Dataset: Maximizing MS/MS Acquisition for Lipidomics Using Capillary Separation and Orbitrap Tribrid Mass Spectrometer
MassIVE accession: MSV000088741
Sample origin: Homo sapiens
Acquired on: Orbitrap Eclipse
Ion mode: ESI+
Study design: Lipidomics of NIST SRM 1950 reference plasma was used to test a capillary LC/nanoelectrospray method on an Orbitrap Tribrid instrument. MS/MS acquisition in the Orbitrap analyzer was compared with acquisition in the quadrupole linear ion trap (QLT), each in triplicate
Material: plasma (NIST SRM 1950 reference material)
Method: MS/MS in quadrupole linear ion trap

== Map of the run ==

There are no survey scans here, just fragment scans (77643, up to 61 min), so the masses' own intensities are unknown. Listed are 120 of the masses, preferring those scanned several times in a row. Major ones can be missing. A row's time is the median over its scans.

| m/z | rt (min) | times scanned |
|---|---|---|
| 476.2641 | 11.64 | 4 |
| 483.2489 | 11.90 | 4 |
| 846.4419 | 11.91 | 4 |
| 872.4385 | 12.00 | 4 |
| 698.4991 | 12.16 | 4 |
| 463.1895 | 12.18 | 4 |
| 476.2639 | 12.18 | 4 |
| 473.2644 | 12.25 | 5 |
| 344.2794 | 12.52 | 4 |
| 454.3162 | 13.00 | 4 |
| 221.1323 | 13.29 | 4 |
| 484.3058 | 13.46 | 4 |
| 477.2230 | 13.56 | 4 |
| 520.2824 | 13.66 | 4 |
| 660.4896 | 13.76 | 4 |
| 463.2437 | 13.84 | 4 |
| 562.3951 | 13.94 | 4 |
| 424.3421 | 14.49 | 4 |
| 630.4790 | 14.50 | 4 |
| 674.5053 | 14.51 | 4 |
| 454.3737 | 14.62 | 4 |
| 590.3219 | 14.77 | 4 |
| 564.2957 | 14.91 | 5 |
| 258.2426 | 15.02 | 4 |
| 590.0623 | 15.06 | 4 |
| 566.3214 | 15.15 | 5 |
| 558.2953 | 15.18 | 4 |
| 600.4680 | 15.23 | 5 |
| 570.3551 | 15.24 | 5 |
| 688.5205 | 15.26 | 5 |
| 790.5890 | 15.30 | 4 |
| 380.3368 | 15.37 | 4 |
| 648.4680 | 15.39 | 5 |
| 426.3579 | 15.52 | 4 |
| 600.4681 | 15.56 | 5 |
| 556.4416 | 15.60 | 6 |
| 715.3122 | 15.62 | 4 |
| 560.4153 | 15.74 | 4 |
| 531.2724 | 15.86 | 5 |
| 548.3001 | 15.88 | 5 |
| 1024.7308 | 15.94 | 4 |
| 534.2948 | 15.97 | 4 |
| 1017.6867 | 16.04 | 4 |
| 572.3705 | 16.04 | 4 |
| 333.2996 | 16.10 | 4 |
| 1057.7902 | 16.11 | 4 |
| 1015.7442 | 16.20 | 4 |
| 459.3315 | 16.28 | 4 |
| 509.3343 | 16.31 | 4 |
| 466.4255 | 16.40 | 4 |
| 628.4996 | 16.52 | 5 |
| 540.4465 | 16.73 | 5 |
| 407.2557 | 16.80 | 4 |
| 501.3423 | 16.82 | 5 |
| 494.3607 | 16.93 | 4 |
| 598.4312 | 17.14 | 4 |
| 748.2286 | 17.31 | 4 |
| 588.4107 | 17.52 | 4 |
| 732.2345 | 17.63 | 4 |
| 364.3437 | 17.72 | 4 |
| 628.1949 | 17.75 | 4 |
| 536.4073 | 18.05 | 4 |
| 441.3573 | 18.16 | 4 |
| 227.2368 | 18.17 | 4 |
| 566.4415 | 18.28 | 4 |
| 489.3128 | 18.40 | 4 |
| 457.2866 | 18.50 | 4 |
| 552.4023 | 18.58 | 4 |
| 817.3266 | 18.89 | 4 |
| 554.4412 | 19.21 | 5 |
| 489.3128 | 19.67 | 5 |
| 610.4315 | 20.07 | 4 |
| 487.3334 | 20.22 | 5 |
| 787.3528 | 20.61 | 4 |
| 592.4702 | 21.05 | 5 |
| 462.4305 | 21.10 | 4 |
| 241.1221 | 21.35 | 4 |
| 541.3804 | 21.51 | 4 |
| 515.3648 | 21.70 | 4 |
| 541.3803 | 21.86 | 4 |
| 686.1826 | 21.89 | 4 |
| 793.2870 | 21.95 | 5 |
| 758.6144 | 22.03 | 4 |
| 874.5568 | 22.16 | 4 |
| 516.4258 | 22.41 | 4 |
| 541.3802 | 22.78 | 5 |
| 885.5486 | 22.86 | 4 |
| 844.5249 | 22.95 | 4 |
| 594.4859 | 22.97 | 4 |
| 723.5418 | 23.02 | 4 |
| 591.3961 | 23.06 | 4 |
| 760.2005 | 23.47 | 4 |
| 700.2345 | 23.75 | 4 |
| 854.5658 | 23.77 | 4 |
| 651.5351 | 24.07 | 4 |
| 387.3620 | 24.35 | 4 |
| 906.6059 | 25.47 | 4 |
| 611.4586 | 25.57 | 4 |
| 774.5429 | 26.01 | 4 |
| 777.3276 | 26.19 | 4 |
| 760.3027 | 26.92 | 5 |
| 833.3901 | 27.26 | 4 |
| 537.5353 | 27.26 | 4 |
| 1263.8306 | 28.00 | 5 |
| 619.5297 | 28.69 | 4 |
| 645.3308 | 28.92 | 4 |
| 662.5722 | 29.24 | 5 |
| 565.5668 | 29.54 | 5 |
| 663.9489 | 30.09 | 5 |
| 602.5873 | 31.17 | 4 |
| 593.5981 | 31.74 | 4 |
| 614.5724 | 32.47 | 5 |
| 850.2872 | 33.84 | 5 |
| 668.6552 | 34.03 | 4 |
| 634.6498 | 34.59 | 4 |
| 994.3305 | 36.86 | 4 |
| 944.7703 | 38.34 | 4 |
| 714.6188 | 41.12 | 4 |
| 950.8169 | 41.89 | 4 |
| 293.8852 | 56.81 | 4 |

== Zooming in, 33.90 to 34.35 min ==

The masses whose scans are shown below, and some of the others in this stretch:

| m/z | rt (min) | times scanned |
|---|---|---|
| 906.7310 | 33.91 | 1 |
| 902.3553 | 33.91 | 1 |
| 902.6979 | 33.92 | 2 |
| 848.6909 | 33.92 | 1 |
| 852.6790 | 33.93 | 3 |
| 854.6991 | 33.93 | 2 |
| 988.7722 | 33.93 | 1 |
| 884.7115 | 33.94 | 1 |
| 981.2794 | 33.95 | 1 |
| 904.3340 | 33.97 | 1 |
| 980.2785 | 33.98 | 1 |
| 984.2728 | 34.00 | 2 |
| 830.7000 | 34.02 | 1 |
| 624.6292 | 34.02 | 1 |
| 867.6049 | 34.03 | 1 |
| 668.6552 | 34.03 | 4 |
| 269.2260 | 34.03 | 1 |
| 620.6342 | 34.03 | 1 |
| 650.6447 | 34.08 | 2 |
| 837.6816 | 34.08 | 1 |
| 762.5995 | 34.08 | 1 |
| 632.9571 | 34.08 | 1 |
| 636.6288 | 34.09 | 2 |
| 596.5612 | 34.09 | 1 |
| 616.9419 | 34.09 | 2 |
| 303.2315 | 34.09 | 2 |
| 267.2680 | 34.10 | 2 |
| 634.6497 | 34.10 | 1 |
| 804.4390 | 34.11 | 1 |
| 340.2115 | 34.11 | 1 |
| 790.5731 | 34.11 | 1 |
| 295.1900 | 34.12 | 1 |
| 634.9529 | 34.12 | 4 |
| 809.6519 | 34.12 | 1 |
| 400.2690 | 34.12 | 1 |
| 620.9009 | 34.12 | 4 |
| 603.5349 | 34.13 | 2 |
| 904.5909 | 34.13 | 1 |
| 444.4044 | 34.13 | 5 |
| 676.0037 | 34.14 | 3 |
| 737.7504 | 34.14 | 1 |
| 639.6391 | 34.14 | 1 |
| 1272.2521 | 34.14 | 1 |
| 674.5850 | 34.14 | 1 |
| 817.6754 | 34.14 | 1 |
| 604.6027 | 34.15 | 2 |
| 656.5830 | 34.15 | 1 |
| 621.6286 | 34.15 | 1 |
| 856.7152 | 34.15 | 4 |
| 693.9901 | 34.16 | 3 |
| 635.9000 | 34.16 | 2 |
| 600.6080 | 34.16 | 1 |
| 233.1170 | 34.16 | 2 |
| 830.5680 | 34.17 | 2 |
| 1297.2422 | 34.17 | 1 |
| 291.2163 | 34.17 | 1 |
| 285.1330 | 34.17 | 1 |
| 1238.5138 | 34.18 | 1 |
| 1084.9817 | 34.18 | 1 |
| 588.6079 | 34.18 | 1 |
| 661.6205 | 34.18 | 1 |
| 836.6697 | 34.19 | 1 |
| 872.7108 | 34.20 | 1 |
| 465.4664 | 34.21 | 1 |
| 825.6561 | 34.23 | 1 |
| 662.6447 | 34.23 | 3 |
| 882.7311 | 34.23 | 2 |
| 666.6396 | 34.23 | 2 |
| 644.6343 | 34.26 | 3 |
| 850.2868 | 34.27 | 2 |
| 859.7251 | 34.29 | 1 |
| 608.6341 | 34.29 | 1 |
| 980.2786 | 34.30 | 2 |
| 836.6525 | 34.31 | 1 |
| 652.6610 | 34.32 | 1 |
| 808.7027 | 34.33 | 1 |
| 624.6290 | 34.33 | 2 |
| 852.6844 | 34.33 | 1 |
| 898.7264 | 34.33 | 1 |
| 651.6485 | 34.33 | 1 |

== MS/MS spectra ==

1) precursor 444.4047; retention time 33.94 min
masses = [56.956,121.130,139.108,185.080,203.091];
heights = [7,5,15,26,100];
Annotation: Ion formula C26H54NO4+; adduct and structure open. This scan alone may not settle the call. Some main peaks are unassigned, so the spectrum may be mixed.

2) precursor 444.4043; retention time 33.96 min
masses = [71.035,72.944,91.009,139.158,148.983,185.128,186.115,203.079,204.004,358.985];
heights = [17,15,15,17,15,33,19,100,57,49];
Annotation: Ion formula C26H54NO4+; adduct and structure open. This scan alone may not settle the call. Some main peaks are unassigned, so the spectrum may be mixed.

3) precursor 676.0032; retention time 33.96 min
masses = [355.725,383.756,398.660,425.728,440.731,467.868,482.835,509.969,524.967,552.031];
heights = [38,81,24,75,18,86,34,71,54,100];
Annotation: Reads as inorganic or metal-containing ion.

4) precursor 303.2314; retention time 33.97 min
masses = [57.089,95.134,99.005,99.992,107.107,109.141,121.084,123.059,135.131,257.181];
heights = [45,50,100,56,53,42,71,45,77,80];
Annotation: No annotation.

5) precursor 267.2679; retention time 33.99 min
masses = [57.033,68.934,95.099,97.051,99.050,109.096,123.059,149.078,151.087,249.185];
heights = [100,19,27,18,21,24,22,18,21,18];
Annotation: Best ion formula, uncertain: C18H35O+. Some main peaks are unassigned, so the spectrum may be mixed.

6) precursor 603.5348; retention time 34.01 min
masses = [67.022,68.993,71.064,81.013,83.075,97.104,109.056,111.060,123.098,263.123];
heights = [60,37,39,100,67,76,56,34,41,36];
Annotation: Best ion formula, uncertain: C39H71O4+. This scan alone may not settle the call.

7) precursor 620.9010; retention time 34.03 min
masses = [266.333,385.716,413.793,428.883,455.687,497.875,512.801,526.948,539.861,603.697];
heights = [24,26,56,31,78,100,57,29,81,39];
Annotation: Reads as inorganic or metal-containing ion.

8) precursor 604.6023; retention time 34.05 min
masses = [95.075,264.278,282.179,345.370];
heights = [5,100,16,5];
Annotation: Best ion formula, uncertain: C40H78NO2+. This scan alone may not settle the call. Some main peaks are unassigned, so the spectrum may be mixed.

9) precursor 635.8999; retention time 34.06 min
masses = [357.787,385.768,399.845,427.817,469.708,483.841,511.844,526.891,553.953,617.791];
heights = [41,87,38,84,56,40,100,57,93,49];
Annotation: Reads as inorganic or metal-containing ion.

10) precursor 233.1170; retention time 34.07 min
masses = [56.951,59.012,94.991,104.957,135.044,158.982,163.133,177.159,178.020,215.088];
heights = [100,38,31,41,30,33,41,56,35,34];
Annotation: Unassigned.

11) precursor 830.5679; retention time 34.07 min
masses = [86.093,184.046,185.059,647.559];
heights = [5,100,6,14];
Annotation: Best ion formula, uncertain: C48H81NO8P+. This scan alone may not settle the call.

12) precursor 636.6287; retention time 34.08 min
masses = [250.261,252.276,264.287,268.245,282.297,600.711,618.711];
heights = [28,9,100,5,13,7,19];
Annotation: Best ion formula, uncertain: C41H82NO3+. This scan alone may not settle the call. Some main peaks are unassigned, so the spectrum may be mixed.

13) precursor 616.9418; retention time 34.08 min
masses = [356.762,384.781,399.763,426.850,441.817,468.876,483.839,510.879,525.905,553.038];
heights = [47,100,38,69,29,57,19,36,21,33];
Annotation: Reads as inorganic or metal-containing ion.

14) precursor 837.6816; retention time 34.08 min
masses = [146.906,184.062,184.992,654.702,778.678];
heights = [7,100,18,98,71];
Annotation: Tentatively the lipid SM 42:1;O2 (C47H95N2O6P, [M+Na]+). This scan alone may not settle the call.
Assigned peaks: 778.678 C46H94NNaO4P+

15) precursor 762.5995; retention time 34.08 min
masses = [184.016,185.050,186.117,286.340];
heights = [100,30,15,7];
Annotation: Best ion formula, uncertain: C42H85NO8P+.
Assigned peaks: 184.016 C7H7NO3P+

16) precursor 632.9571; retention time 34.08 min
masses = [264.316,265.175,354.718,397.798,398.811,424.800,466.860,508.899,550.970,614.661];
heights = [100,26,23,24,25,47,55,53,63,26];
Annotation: Reads as inorganic or metal-containing ion.

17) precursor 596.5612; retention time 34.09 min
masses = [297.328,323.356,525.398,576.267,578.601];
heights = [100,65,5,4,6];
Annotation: Best ion formula, uncertain: C37H74NO4+. Some main peaks are unassigned, so the spectrum may be mixed.

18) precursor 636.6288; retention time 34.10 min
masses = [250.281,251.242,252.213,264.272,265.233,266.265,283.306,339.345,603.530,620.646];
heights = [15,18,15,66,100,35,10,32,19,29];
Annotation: Best ion formula, uncertain: C41H82NO3+. Some main peaks are unassigned, so the spectrum may be mixed.

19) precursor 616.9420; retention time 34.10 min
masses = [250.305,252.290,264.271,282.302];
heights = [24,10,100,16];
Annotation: Reads as inorganic or metal-containing ion. This scan alone may not settle the call.

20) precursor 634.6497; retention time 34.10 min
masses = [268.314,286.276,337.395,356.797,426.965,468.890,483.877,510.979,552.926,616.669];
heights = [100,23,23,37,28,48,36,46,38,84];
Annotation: Best ion formula, uncertain: C42H84NO2+. Some main peaks are unassigned, so the spectrum may be mixed.

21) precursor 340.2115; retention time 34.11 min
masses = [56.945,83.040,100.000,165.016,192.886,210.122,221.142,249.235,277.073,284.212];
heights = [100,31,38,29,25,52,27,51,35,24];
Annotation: Unassigned.

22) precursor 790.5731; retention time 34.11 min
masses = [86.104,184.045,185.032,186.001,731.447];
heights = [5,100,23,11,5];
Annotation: Best ion formula, uncertain: C44H82NNaO7P+. This ion alone may not settle the call.

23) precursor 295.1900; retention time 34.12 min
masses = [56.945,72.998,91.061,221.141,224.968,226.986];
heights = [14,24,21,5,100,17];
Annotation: Reads as siloxane background ion. This scan alone may not settle the call.

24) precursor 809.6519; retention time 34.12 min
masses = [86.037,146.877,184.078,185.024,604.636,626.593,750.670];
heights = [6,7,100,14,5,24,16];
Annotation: Best ion formula, uncertain: C47H90N2O6P+. This scan alone may not settle the call. Some main peaks are unassigned, so the spectrum may be mixed.

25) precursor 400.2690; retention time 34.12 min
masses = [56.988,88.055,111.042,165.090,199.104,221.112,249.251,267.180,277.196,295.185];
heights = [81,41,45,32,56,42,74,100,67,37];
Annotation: Best ion formula, uncertain: C21H38NO6+. Some main peaks are unassigned, so the spectrum may be mixed.

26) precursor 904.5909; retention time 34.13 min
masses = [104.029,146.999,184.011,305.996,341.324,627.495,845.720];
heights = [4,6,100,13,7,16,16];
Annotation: Best ion formula, uncertain: C47H87NO13P+. This scan alone may not settle the call. Some main peaks are unassigned, so the spectrum may be mixed.

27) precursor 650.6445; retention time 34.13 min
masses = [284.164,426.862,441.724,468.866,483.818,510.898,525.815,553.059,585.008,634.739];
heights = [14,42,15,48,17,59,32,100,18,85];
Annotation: Best ion formula, uncertain: C42H84NO3+. Some main peaks are unassigned, so the spectrum may be mixed.

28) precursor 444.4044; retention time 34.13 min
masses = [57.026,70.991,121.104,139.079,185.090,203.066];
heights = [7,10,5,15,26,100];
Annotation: Ion formula C26H54NO4+; adduct and structure open. This scan alone may not settle the call. Some main peaks are unassigned, so the spectrum may be mixed.

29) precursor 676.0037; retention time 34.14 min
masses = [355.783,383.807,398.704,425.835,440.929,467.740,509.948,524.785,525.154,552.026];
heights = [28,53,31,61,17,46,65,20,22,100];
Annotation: Reads as inorganic or metal-containing ion.

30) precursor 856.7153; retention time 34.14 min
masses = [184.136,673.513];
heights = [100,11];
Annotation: Best ion formula, uncertain: C50H99NO7P+. This scan alone may not settle the call.
Assigned peaks: 673.513 C38H74O7P+

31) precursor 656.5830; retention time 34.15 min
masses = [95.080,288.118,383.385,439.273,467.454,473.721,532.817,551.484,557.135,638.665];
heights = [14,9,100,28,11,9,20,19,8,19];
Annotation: Best ion formula, uncertain: C39H78NO6+. This ion alone may not settle the call.

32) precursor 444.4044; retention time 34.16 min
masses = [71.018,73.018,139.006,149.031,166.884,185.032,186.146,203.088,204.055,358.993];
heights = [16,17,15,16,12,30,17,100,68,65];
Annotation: Ion formula C26H54NO4+; adduct and structure open. This scan alone may not settle the call. Some main peaks are unassigned, so the spectrum may be mixed.

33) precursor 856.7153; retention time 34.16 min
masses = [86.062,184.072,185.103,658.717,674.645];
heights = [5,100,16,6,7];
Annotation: Level 3: PC O-42:2 | C50H98NO7P | [M+H]+.
Assigned peaks: 184.072 C5H15NO4P+; 674.645 C44H84NO3+

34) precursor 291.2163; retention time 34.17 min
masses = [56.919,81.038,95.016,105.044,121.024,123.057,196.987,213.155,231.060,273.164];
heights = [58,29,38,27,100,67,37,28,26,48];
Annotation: No annotation.

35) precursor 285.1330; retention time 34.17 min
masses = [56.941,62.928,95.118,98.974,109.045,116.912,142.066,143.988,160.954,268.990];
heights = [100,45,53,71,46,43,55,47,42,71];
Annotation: No annotation.

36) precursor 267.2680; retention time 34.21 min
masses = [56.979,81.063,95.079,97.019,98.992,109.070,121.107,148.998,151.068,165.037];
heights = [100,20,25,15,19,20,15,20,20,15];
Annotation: Not annotated.

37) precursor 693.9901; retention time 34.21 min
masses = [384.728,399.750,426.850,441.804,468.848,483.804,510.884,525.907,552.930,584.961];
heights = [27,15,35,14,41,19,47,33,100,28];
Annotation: Reads as inorganic or metal-containing ion.

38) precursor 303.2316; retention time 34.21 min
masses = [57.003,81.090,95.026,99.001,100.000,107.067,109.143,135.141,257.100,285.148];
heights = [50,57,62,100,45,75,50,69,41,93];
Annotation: Best ion formula, uncertain: C20H31O2+. Some main peaks are unassigned, so the spectrum may be mixed.

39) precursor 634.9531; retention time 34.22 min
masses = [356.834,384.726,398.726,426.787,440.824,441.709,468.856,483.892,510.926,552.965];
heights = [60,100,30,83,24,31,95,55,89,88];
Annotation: Reads as inorganic or metal-containing ion.

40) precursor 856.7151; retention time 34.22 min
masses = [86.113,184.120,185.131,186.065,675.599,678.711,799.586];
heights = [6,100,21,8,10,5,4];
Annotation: Best ion formula, uncertain: C50H99NO7P+. This scan alone may not settle the call. Some main peaks are unassigned, so the spectrum may be mixed.

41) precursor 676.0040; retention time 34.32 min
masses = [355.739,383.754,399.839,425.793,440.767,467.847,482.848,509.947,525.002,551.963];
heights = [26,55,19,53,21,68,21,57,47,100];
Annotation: Reads as inorganic or metal-containing ion.

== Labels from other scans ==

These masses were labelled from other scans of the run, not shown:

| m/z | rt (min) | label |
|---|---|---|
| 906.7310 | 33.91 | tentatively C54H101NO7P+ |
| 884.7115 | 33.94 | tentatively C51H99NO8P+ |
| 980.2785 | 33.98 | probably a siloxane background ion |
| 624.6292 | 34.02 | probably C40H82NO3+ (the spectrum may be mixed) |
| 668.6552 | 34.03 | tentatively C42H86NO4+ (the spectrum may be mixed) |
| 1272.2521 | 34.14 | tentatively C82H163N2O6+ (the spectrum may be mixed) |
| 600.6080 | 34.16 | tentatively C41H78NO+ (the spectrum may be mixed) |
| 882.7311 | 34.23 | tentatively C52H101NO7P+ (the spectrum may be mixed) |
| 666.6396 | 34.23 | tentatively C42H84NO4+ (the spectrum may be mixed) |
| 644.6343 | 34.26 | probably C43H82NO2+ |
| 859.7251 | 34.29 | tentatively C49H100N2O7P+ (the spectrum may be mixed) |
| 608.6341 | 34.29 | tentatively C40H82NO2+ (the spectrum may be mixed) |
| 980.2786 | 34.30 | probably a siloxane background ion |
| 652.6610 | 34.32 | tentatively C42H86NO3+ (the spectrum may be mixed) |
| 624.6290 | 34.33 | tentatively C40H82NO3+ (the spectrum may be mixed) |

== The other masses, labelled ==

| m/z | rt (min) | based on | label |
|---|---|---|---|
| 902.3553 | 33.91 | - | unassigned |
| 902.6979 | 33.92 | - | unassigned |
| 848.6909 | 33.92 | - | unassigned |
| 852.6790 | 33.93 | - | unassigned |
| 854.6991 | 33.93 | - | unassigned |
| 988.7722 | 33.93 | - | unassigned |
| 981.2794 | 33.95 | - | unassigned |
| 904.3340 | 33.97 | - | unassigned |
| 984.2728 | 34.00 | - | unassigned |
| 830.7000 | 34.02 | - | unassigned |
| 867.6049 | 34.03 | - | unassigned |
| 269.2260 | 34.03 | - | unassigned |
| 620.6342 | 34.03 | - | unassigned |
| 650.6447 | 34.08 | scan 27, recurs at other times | tentatively C42H84NO3+ (the spectrum may be mixed) (perhaps background, or a peak's tail) |
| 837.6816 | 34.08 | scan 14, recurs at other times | tentatively SM 42:1;O2, C47H95N2O6P [M+Na]+ (perhaps background, or a peak's tail) |
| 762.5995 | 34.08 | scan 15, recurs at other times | tentatively C42H85NO8P+ (perhaps background, or a peak's tail) |
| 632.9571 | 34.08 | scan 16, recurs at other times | probably an inorganic or metal-containing ion (perhaps background, or a peak's tail) |
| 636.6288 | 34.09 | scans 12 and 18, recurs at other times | tentatively C41H82NO3+ (the spectrum may be mixed) (perhaps background, or a peak's tail) |
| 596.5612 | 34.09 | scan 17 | tentatively C37H74NO4+ (the spectrum may be mixed) |
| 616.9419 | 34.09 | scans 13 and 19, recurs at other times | probably an inorganic or metal-containing ion (perhaps background, or a peak's tail) |
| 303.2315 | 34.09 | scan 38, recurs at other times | tentatively C20H31O2+ (the spectrum may be mixed) (perhaps background, or a peak's tail) |
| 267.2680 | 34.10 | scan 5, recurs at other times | tentatively C18H35O+ (the spectrum may be mixed) (perhaps background, or a peak's tail) |
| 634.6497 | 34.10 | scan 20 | tentatively C42H84NO2+ (the spectrum may be mixed) |
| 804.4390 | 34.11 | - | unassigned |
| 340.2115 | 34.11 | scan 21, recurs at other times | unassigned (perhaps background, or a peak's tail) |
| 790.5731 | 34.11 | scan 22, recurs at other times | tentatively C44H82NNaO7P+ (perhaps background, or a peak's tail) |
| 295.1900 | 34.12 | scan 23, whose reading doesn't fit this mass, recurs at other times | unassigned (perhaps background, or a peak's tail) |
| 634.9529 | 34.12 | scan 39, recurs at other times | probably an inorganic or metal-containing ion (perhaps background, or a peak's tail) |
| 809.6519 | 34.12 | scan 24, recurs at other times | tentatively C47H90N2O6P+ (the spectrum may be mixed) (perhaps background, or a peak's tail) |
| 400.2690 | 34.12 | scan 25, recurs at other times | tentatively C21H38NO6+ (the spectrum may be mixed) (perhaps background, or a peak's tail) |
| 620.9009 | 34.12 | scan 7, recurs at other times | probably an inorganic or metal-containing ion (perhaps background, or a peak's tail) |
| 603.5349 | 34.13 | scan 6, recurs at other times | tentatively C39H71O4+ (perhaps background, or a peak's tail) |
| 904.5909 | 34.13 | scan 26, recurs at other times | tentatively C47H87NO13P+ (the spectrum may be mixed) (perhaps background, or a peak's tail) |
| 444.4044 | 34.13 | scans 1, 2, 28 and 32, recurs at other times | probably C26H54NO4+ (the spectrum may be mixed) (perhaps background, or a peak's tail) |
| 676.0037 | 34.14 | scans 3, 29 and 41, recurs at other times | probably an inorganic or metal-containing ion (perhaps background, or a peak's tail) |
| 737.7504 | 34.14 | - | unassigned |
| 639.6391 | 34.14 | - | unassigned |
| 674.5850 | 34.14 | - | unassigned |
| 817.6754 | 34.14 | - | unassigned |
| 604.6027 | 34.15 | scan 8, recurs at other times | tentatively C40H78NO2+ (the spectrum may be mixed) (perhaps background, or a peak's tail) |
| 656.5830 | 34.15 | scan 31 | tentatively C39H78NO6+ |
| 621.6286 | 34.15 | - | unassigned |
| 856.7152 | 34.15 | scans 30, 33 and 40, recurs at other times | PC O-42:2, C50H98NO7P [M+H]+ (perhaps background, or a peak's tail) |
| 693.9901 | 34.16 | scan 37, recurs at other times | probably an inorganic or metal-containing ion (perhaps background, or a peak's tail) |
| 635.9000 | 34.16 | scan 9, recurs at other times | probably an inorganic or metal-containing ion (perhaps background, or a peak's tail) |
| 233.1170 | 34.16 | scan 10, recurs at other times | unassigned (perhaps background, or a peak's tail) |
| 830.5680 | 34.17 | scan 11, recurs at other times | tentatively C48H81NO8P+ (perhaps background, or a peak's tail) |
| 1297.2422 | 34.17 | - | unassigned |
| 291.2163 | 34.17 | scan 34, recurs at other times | unassigned (perhaps background, or a peak's tail) |
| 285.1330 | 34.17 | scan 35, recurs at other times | unassigned (perhaps background, or a peak's tail) |
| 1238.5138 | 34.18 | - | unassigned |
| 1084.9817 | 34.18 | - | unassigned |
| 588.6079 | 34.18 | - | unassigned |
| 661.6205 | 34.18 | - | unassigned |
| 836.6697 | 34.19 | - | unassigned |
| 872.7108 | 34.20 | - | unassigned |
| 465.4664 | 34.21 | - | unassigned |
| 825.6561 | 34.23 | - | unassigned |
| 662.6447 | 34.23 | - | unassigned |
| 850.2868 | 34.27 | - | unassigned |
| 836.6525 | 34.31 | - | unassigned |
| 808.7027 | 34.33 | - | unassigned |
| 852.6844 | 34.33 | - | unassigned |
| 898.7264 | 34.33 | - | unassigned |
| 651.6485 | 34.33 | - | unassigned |